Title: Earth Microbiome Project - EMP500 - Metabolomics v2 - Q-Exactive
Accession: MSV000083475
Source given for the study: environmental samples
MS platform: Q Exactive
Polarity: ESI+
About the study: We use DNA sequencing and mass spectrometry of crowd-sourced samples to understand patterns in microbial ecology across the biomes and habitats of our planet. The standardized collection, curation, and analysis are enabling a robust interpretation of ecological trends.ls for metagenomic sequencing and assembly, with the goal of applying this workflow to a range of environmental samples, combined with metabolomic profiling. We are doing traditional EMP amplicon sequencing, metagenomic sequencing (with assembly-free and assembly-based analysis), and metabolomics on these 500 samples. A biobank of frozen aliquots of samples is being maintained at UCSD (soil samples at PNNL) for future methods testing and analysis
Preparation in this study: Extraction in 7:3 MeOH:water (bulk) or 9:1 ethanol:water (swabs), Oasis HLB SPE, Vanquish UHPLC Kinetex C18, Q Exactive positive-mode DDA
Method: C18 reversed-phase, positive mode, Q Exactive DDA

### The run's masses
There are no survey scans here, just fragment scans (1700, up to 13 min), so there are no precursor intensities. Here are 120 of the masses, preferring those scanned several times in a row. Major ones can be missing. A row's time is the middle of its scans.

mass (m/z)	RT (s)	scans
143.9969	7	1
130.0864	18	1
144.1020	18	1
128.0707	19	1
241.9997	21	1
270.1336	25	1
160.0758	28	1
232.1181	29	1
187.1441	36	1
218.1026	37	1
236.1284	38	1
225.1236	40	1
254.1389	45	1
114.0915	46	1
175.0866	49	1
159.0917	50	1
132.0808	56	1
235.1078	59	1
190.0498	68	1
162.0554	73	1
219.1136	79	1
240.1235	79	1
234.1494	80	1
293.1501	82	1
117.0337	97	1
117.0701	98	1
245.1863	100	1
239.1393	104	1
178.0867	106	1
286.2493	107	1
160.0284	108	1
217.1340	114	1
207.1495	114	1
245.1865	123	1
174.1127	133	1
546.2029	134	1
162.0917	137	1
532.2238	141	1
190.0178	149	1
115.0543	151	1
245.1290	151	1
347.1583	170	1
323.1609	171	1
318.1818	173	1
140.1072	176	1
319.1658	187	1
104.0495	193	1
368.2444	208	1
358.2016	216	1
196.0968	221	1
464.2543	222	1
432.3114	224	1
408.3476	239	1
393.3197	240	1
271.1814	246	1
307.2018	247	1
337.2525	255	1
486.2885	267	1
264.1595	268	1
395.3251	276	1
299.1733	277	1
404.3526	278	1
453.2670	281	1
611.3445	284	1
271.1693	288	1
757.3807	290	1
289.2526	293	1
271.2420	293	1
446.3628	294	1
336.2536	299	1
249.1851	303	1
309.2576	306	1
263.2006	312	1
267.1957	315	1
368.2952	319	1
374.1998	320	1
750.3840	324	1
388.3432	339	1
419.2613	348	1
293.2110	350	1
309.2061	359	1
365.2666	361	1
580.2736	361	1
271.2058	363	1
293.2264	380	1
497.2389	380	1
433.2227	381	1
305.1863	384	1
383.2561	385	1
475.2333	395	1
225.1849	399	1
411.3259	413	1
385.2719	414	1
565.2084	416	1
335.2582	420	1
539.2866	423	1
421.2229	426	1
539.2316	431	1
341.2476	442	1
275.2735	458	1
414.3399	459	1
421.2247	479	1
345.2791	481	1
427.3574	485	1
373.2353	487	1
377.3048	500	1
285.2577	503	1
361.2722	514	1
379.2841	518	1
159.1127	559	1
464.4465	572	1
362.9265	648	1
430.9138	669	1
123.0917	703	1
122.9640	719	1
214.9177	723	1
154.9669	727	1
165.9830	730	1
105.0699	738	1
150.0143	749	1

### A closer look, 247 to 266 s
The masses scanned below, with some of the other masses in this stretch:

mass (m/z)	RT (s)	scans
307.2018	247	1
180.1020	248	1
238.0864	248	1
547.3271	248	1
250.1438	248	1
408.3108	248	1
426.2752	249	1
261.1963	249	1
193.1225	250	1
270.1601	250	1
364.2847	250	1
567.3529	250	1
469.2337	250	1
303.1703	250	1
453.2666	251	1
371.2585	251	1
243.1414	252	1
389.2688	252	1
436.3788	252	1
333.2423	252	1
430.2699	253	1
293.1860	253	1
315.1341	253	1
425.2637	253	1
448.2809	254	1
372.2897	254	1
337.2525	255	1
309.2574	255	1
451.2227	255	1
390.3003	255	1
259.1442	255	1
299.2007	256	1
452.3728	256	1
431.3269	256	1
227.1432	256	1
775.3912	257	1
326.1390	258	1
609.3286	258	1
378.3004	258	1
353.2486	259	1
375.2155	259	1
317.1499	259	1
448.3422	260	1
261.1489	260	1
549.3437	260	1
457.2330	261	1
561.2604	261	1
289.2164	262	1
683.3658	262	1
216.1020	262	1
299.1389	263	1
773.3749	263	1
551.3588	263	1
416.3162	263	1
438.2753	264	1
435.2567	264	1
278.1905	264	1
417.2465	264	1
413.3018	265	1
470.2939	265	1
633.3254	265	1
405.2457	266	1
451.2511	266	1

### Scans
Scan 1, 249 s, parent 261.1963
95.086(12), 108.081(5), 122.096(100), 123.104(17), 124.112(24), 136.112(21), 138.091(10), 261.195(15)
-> Composition C16H25N2O+; not identified further. Estimated probability 0.98.
Annotated peaks:
  95.086 C7H11+ loss of C9H14N2O
  108.081 C7H10N+ loss of C9H15NO
  122.096 C8H12N+ loss of C8H13NO
  124.112 C8H14N+ loss of C8H11NO
  136.112 C9H14N+ loss of C7H11NO
  138.091 C8H12NO+ loss of C8H13N
  261.195 C16H25N2O+ precursor

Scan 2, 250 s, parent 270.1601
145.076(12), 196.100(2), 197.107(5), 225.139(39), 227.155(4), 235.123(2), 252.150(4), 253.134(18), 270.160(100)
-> Likely formula C16H19N3O ([M+H]+, ion C16H20N3O+). Estimated probability 0.78.
Annotated peaks:
  145.076 C9H9N2+ loss of C7H11NO
  197.107 C13H13N2+ loss of C3H7NO
  225.139 C15H17N2+ loss of CH3NO
  227.155 C15H19N2+ loss of HNCO
  235.123 C16H15N2+ loss of H2O + NH3
  252.150 C16H18N3+ loss of H2O
  253.134 C16H17N2O+ loss of NH3
  270.160 C16H20N3O+ precursor

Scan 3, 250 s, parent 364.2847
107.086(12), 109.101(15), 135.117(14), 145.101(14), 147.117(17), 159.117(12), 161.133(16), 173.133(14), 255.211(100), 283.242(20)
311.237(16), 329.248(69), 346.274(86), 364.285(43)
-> Composition C22H38NO3+; not identified further. Estimated probability 1.00.
Annotated peaks:
  107.086 C8H11+
  109.101 C8H13+
  135.117 C10H15+
  145.101 C11H13+
  147.117 C11H15+
  159.117 C12H15+
  161.133 C12H17+
  173.133 C13H17+ loss of C9H21NO3
  255.211 C19H27+
  283.242 C21H31+
  311.237 C22H31O+ loss of 2 H2O + NH3
  329.248 C22H33O2+ loss of H2O + NH3
  346.274 C22H36NO2+ loss of H2O
  364.285 C22H38NO3+ precursor

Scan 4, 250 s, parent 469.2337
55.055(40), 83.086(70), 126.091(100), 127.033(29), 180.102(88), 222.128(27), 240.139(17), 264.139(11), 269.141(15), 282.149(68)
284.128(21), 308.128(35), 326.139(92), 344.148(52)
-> Tentative composition C26H33N2O6+. Estimated probability 0.70.
Annotated peaks:
  55.055 C4H7+
  83.086 C6H11+
  126.091 C7H12NO+
  180.102 C10H14NO2+
  222.128 C16H16N+
  240.139 C16H18NO+
  264.139 C18H18NO+
  269.141 C17H19NO2+•
  282.149 C18H20NO2+ loss of C8H13NO4
  284.128 C17H18NO3+ loss of C9H15NO3
  308.128 C19H18NO3+ loss of C7H15NO3
  326.139 C19H20NO4+ loss of C7H13NO2

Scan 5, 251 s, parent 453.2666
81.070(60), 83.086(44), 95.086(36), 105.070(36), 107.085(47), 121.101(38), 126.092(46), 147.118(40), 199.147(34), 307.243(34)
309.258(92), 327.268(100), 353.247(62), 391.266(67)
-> Fragments with one fitting formula: 126.092 C7H12NO+, 107.085 C8H11+, 105.070 C8H9+, 95.086 C7H11+, 83.086 C6H11+, 81.070 C6H9+. No formula scored well. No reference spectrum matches.

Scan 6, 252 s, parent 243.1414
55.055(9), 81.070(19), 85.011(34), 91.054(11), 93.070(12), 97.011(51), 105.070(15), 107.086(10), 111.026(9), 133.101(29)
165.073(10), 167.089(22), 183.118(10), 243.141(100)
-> Tentative composition C13H23O2S+. Estimated probability 0.70.
Annotated peaks:
  55.055 C4H7+ loss of C9H16O2S
  81.070 C6H9+ loss of C7H14O2S
  85.011 C4H5S+ loss of C9H18O2
  91.054 C7H7+
  93.070 C7H9+ loss of C6H14O2S
  97.011 C5H5S+ loss of C8H18O2
  105.070 C8H9+
  107.086 C8H11+ loss of C5H12O2S
  111.026 C6H7S+ loss of C7H16O2
  133.101 C10H13+
  165.073 C10H13S+
  167.089 C10H15S+ loss of C3H8O2
  243.141 C13H23O2S+ precursor

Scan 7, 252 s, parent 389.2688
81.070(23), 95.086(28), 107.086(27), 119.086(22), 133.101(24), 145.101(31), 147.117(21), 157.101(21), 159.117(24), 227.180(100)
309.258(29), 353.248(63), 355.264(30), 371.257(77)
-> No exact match. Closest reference: cholic acid, CC(CCC(=O)O)C1CCC2C3C(O)CC4CC(O)CCC4(C)C3CC(O)C12C ([M+H-H2O]+ 391.2843), shifted by -2.0157 (-H2). That gives C24H37O4+. Treat the relationship as a lead only.
Annotated peaks:
  81.070 C6H9+
  95.086 C7H11+
  107.086 C8H11+
  119.086 C9H11+
  133.101 C10H13+
  145.101 C11H13+
  147.117 C11H15+
  157.101 C12H13+
  159.117 C12H15+
  227.180 C17H23+ loss of C7H14O4
  309.258 C23H33+ loss of CH4O4
  353.248 C24H33O2+ loss of 2 H2O
  371.257 C24H35O3+ loss of H2O

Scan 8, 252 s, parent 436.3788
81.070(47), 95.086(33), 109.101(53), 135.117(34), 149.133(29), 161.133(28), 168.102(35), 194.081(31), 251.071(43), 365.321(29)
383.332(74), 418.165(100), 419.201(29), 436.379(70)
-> Composition C27H50NO3+; not identified further. Estimated probability 1.00. Class: Steroids and steroid derivatives.
Annotated peaks:
  81.070 C6H9+
  95.086 C7H11+
  109.101 C8H13+
  135.117 C10H15+
  149.133 C11H17+
  161.133 C12H17+
  168.102 C9H14NO2+
  365.321 C27H41+
  383.332 C27H43O+ loss of 2 H2O + NH3
  436.379 C27H50NO3+ precursor

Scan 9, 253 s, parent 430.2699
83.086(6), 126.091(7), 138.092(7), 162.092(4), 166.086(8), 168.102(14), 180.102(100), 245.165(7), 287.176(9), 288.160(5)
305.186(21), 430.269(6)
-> Composition C24H36N3O4+; not identified further. Estimated probability 0.96.
Annotated peaks:
  83.086 C6H11+
  126.091 C7H12NO+
  138.092 C8H12NO+
  162.092 C10H12NO+
  166.086 C9H12NO2+
  168.102 C9H14NO2+
  180.102 C10H14NO2+
  245.165 C15H21N2O+ loss of C9H15NO3
  287.176 C17H23N2O2+ loss of C7H13NO2
  288.160 C17H22NO3+ loss of C7H14N2O
  305.186 C17H25N2O3+ loss of C7H11NO
  430.269 C24H36N3O4+ precursor

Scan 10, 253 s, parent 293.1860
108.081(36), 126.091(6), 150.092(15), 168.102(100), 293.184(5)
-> Composition C16H25N2O3+; not identified further. Estimated probability 0.98.
Annotated peaks:
  108.081 C7H10N+ loss of C9H15NO3
  126.091 C7H12NO+ loss of C9H13NO2
  150.092 C9H12NO+ loss of C7H13NO2
  168.102 C9H14NO2+ loss of C7H11NO
  293.184 C16H25N2O3+ precursor

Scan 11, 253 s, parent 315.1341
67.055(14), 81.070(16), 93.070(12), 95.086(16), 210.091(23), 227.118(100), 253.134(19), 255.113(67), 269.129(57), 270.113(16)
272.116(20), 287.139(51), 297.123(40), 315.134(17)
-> Likely formula C17H18N2O4 ([M+H]+, ion C17H19N2O4+). This scan alone may not settle the call. Estimated probability 0.89.
Candidates for C17H18N2O4 [M+H]+, with the chance of each:
  C=CC1=C(C)C(=O)NC1=Cc1[nH]c(C=O)c(CCC(=O)O)c1C, p=16%
  C=CC1=C(C)C(=Cc2[nH]c(C=O)c(CCC(=O)O)c2C)NC1=O, p=8%
  other, p=76%
Annotated peaks:
  67.055 C5H7+
  81.070 C6H9+
  93.070 C7H9+
  95.086 C7H11+
  210.091 C14H12NO+ loss of C3H7NO3
  227.118 C14H15N2O+ loss of C3H4O3
  253.134 C16H17N2O+ loss of CH2O3
  255.113 C15H15N2O2+ loss of C2H4O2
  269.129 C16H17N2O2+ loss of CH2O2
  270.113 C16H16NO3+ loss of CH3NO
  272.116 C15H16N2O3+•
  287.139 C16H19N2O3+ loss of CO
  297.123 C17H17N2O3+ loss of H2O
  315.134 C17H19N2O4+ precursor

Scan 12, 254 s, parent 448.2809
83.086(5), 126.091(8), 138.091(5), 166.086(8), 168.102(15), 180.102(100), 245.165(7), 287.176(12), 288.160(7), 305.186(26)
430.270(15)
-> Tentative composition C24H38N3O5+. Estimated probability 0.61.
Annotated peaks:
  83.086 C6H11+
  126.091 C7H12NO+
  138.091 C8H12NO+
  166.086 C9H12NO2+
  168.102 C9H14NO2+
  180.102 C10H14NO2+
  245.165 C15H21N2O+
  287.176 C17H23N2O2+ loss of C7H15NO3
  288.160 C17H22NO3+ loss of C7H16N2O2
  305.186 C17H25N2O3+ loss of C7H13NO2
  430.270 C24H36N3O4+ loss of H2O

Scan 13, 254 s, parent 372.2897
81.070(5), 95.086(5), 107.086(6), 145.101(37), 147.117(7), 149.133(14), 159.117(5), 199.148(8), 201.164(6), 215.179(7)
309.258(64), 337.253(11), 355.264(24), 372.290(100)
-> Composition C24H38NO2+; not identified further. Estimated probability 0.98. Class: Steroids and steroid derivatives.
Annotated peaks:
  81.070 C6H9+
  95.086 C7H11+
  107.086 C8H11+
  145.101 C11H13+
  147.117 C11H15+
  149.133 C11H17+
  159.117 C12H15+
  199.148 C15H19+ loss of C9H19NO2
  201.164 C15H21+ loss of C9H17NO2
  215.179 C16H23+ loss of C8H15NO2
  309.258 C23H33+ loss of CH5NO2
  337.253 C24H33O+ loss of H2O + NH3
  355.264 C24H35O2+ loss of NH3
  372.290 C24H38NO2+ precursor

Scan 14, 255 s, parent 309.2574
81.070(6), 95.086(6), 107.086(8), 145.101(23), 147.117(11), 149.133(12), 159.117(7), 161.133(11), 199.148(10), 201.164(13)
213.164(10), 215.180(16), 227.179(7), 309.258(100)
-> Composition C23H33+; not identified further. May be an in-source fragment. Estimated probability 0.97.
Annotated peaks:
  81.070 C6H9+
  95.086 C7H11+
  107.086 C8H11+
  145.101 C11H13+ loss of C12H20
  147.117 C11H15+ loss of C12H18
  149.133 C11H17+ loss of C12H16
  159.117 C12H15+ loss of C11H18
  161.133 C12H17+ loss of C11H16
  199.148 C15H19+ loss of C8H14
  201.164 C15H21+ loss of C8H12
  213.164 C16H21+ loss of C7H12
  215.180 C16H23+ loss of C7H10
  227.179 C17H23+ loss of C6H10
  309.258 C23H33+ precursor

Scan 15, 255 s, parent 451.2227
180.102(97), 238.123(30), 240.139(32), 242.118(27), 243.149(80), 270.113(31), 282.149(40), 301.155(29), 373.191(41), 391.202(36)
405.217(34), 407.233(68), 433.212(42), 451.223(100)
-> Composition C26H31N2O5+; not identified further. Estimated probability 0.99.
Annotated peaks:
  180.102 C10H14NO2+
  238.123 C16H16NO+
  240.139 C16H18NO+
  242.118 C15H16NO2+
  243.149 C15H19N2O+
  270.113 C16H16NO3+ loss of C10H15NO2
  282.149 C18H20NO2+ loss of C8H11NO3
  301.155 C17H21N2O3+ loss of C9H10O2
  373.191 C24H25N2O2+ loss of C2H6O3
  391.202 C24H27N2O3+ loss of C2H4O2
  405.217 C25H29N2O3+ loss of CH2O2
  407.233 C25H31N2O3+ loss of CO2
  433.212 C26H29N2O4+ loss of H2O
  451.223 C26H31N2O5+ precursor

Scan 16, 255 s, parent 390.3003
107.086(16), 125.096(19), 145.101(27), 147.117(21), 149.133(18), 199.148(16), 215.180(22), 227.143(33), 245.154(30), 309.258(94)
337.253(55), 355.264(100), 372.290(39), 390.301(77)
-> Composition C24H40NO3+; not identified further. Estimated probability 0.98. Class: Steroids and steroid derivatives.
Annotated peaks:
  107.086 C8H11+
  125.096 C8H13O+
  145.101 C11H13+
  147.117 C11H15+
  149.133 C11H17+
  199.148 C15H19+ loss of C9H21NO3
  215.180 C16H23+ loss of C8H17NO3
  245.154 C16H21O2+ loss of C8H19NO
  309.258 C23H33+
  337.253 C24H33O+ loss of 2 H2O + NH3
  355.264 C24H35O2+ loss of H2O + NH3
  372.290 C24H38NO2+ loss of H2O
  390.301 C24H40NO3+ precursor

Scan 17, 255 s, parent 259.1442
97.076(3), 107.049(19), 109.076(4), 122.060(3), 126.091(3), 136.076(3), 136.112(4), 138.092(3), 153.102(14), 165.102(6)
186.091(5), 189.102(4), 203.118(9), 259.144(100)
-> Likely formula C15H18N2O2 ([M+H]+, ion C15H19N2O2+). Estimated probability 0.91.
Annotated peaks:
  97.076 C5H9N2+ loss of C10H10O2
  107.049 C7H7O+ loss of C8H12N2O
  109.076 C6H9N2+ loss of C9H10O2
  122.060 C7H8NO+ loss of C8H11NO
  126.091 C7H12NO+ loss of C8H7NO
  136.076 C8H10NO+ loss of C7H9NO
  136.112 C9H14N+ loss of C6H5NO2
  138.092 C8H12NO+ loss of C7H7NO
  153.102 C8H13N2O+ loss of C7H6O
  165.102 C9H13N2O+ loss of C6H6O
  186.091 C12H12NO+ loss of C3H7NO
  189.102 C11H13N2O+ loss of C4H6O
  203.118 C12H15N2O+ loss of C3H4O
  259.144 C15H19N2O2+ precursor

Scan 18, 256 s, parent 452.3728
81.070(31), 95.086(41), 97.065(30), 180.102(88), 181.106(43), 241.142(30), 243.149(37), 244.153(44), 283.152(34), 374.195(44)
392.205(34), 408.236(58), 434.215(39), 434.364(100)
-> Tentative composition C27H50NO4+.

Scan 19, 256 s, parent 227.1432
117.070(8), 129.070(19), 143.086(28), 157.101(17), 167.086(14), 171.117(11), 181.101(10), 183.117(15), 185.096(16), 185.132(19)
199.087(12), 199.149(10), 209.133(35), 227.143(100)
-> Composition C16H19O+; not identified further. Estimated probability 1.00.
Annotated peaks:
  117.070 C9H9+ loss of C7H10O
  129.070 C10H9+ loss of C6H10O
  143.086 C11H11+ loss of C5H8O
  157.101 C12H13+ loss of C4H6O
  167.086 C13H11+ loss of C3H8O
  171.117 C13H15+ loss of C3H4O
  181.101 C14H13+ loss of C2H6O
  183.117 C14H15+ loss of C2H4O
  185.096 C13H13O+ loss of C3H6
  185.132 C14H17+ loss of C2H2O
  199.149 C15H19+ loss of CO
  209.133 C16H17+ loss of H2O
  227.143 C16H19O+ precursor

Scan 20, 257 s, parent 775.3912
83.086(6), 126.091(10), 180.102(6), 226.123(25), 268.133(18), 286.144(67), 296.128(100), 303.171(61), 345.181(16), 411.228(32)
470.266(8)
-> Fragments with one fitting formula: 126.091 C7H12NO+, 83.086 C6H11+. No formula scored well. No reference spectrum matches.

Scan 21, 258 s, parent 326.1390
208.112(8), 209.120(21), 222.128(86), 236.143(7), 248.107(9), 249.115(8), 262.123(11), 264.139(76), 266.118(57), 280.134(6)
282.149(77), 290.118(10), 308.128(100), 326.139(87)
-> Likely formula C19H19NO4 ([M+H]+, ion C19H20NO4+). Estimated probability 0.91.
Annotated peaks:
  208.112 C15H14N+ loss of C4H6O4
  209.120 C15H15N+•
  222.128 C16H16N+ loss of C3H4O4
  236.143 C17H18N+ loss of C2H2O4
  248.107 C17H14NO+ loss of C2H6O3
  262.123 C18H16NO+ loss of CH2O2 + H2O
  264.139 C18H18NO+ loss of CH2O3
  266.118 C17H16NO2+ loss of C2H4O2
  280.134 C18H18NO2+ loss of CH2O2
  282.149 C18H20NO2+ loss of CO2
  290.118 C19H16NO2+ loss of 2 H2O
  308.128 C19H18NO3+ loss of H2O
  326.139 C19H20NO4+ precursor

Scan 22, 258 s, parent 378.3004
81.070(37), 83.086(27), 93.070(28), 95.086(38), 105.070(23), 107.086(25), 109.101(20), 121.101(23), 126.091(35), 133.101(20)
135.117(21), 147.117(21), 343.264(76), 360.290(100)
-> Composition C23H40NO3+; not identified further. Estimated probability 1.00.
Annotated peaks:
  81.070 C6H9+
  83.086 C6H11+
  93.070 C7H9+
  95.086 C7H11+
  105.070 C8H9+
  107.086 C8H11+
  109.101 C8H13+
  126.091 C7H12NO+
  133.101 C10H13+
  135.117 C10H15+
  147.117 C11H15+
  343.264 C23H35O2+ loss of H2O + NH3
  360.290 C23H38NO2+ loss of H2O

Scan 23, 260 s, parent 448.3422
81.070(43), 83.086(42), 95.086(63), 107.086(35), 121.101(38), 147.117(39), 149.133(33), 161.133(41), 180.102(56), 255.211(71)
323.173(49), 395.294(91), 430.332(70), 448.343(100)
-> Composition C27H46NO4+; not identified further. Estimated probability 1.00. Class: Steroids and steroid derivatives.
Annotated peaks:
  81.070 C6H9+
  83.086 C6H11+
  95.086 C7H11+
  107.086 C8H11+
  147.117 C11H15+
  149.133 C11H17+
  161.133 C12H17+
  180.102 C10H14NO2+
  255.211 C19H27+ loss of C8H19NO4
  395.294 C27H39O2+ loss of 2 H2O + NH3
  430.332 C27H44NO3+ loss of H2O
  448.343 C27H46NO4+ precursor

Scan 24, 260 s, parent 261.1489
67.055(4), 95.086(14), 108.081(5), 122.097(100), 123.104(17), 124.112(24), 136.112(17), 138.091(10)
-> Composition C16H21O3+; not identified further. This scan alone may not settle the call. Some main peaks are unassigned, so the spectrum may be mixed.

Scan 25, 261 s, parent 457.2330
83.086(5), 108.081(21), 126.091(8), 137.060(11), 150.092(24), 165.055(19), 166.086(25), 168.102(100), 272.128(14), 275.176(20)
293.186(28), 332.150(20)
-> Fragments with one fitting formula: 168.102 C9H14NO2+, 166.086 C9H12NO2+, 150.092 C9H12NO+, 137.060 C8H9O2+, 126.091 C7H12NO+, 108.081 C7H10N+, 83.086 C6H11+. Formula candidates: C25H33N2O6+, score 0.42. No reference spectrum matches.

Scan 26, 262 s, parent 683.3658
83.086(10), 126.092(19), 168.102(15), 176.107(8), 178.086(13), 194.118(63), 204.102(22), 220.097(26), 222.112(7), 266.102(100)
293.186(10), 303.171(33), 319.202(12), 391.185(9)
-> Fragments with one fitting formula: 126.092 C7H12NO+, 83.086 C6H11+. Formula candidates: C36H51N4O9+, score 0.09. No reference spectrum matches.

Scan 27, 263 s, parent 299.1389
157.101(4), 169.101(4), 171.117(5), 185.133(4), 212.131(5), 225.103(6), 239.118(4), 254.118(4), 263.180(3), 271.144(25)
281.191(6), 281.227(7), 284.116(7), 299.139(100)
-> Tentative composition C17H19N2O3+. The call may need more than this one scan. Estimated probability 0.70.
Annotated peaks:
  157.101 C12H13+ loss of C5H6N2O3
  169.101 C13H13+ loss of C4H6N2O3
  171.117 C13H15+ loss of C4H4N2O3
  185.133 C14H17+ loss of C3H2N2O3
  212.131 C14H16N2+•
  225.103 C14H13N2O+ loss of C3H6O2
  239.118 C15H15N2O+ loss of C2H4O2
  254.118 C16H16NO2+ loss of CH3NO
  271.144 C16H19N2O2+ loss of CO
  284.116 C16H16N2O3+•
  299.139 C17H19N2O3+ precursor

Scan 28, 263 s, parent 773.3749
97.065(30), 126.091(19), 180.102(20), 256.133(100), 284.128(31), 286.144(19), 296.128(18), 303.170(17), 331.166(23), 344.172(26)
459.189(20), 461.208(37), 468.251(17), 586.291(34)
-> Fragments with one fitting formula: 126.091 C7H12NO+, 97.065 C6H9O+. No formula scored well. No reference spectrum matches.

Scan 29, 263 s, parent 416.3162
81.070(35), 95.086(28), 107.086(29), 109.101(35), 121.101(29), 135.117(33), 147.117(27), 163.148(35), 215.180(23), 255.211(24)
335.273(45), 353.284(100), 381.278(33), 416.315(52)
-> Composition C26H42NO3+; not identified further. Estimated probability 0.98.
Annotated peaks:
  81.070 C6H9+
  95.086 C7H11+
  107.086 C8H11+
  109.101 C8H13+
  135.117 C10H15+
  147.117 C11H15+
  163.148 C12H19+
  215.180 C16H23+
  255.211 C19H27+ loss of C7H15NO3
  335.273 C25H35+
  353.284 C25H37O+ loss of CH5NO2
  381.278 C26H37O2+ loss of H2O + NH3
  416.315 C26H42NO3+ precursor

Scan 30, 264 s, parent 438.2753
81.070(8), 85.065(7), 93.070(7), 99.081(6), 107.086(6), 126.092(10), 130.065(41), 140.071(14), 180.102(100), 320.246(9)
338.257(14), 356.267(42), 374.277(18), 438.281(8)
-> Likely formula C26H35N3O3 ([M+H]+, ion C26H36N3O3+). Estimated probability 0.70.
Annotated peaks:
  81.070 C6H9+
  85.065 C5H9O+
  93.070 C7H9+
  99.081 C6H11O+
  107.086 C8H11+
  126.092 C7H12NO+
  130.065 C9H8N+
  140.071 C7H10NO2+
  180.102 C10H14NO2+

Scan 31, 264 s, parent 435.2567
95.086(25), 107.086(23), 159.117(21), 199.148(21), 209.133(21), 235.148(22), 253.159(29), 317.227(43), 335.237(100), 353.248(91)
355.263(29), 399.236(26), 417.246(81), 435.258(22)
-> Tentative composition C25H39O4S+. Estimated probability 0.63.
Annotated peaks:
  95.086 C7H11+
  107.086 C8H11+
  159.117 C12H15+
  199.148 C15H19+
  209.133 C16H17+
  235.148 C18H19+
  253.159 C18H21O+
  317.227 C24H29+
  335.237 C24H31O+
  353.248 C24H33O2+
  355.263 C24H35O2+ loss of CH4O2S
  399.236 C25H35O2S+ loss of 2 H2O
  417.246 C25H37O3S+ loss of H2O
  435.258 C25H39O4S+ precursor

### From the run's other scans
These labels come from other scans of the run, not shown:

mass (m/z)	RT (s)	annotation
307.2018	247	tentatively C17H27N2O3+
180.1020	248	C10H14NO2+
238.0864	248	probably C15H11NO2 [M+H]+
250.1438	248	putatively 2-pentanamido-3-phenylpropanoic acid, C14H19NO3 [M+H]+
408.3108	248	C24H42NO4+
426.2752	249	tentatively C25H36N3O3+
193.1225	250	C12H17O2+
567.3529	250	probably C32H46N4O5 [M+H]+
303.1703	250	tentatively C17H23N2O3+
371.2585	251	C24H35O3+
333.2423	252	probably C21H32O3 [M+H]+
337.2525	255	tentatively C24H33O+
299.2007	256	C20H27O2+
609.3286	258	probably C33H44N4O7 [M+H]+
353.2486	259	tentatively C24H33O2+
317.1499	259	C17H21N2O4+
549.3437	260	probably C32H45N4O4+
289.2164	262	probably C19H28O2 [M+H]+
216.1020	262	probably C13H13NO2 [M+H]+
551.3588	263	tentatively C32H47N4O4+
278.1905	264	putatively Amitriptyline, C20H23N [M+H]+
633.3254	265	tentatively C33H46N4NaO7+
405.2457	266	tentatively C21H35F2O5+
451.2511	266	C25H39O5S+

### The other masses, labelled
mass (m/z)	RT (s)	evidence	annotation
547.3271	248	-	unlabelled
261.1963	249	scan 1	C16H25N2O+
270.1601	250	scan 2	probably C16H19N3O [M+H]+
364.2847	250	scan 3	C22H38NO3+
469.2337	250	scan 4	tentatively C26H33N2O6+
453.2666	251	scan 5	unlabelled
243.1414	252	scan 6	tentatively C13H23O2S+
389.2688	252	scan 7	C24H37O4+
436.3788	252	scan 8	C27H50NO3+
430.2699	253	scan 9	C24H36N3O4+
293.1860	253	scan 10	C16H25N2O3+
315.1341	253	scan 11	probably C17H18N2O4 [M+H]+
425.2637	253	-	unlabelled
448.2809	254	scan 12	tentatively C24H38N3O5+
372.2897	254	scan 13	C24H38NO2+
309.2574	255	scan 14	probably C23H33+
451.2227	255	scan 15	C26H31N2O5+
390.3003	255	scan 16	C24H40NO3+
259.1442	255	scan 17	probably C15H18N2O2 [M+H]+
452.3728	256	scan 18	tentatively C27H50NO4+
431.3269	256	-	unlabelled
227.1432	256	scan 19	C16H19O+
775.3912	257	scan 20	unlabelled
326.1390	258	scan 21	probably C19H19NO4 [M+H]+
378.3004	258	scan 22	C23H40NO3+
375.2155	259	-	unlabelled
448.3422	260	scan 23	C27H46NO4+
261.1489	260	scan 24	probably C16H21O3+ (the spectrum may be mixed)
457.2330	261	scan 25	unlabelled
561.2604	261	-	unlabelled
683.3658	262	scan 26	unlabelled
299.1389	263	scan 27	tentatively C17H19N2O3+
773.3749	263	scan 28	unlabelled
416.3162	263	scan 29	C26H42NO3+
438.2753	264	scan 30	probably C26H35N3O3 [M+H]+
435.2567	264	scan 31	tentatively C25H39O4S+
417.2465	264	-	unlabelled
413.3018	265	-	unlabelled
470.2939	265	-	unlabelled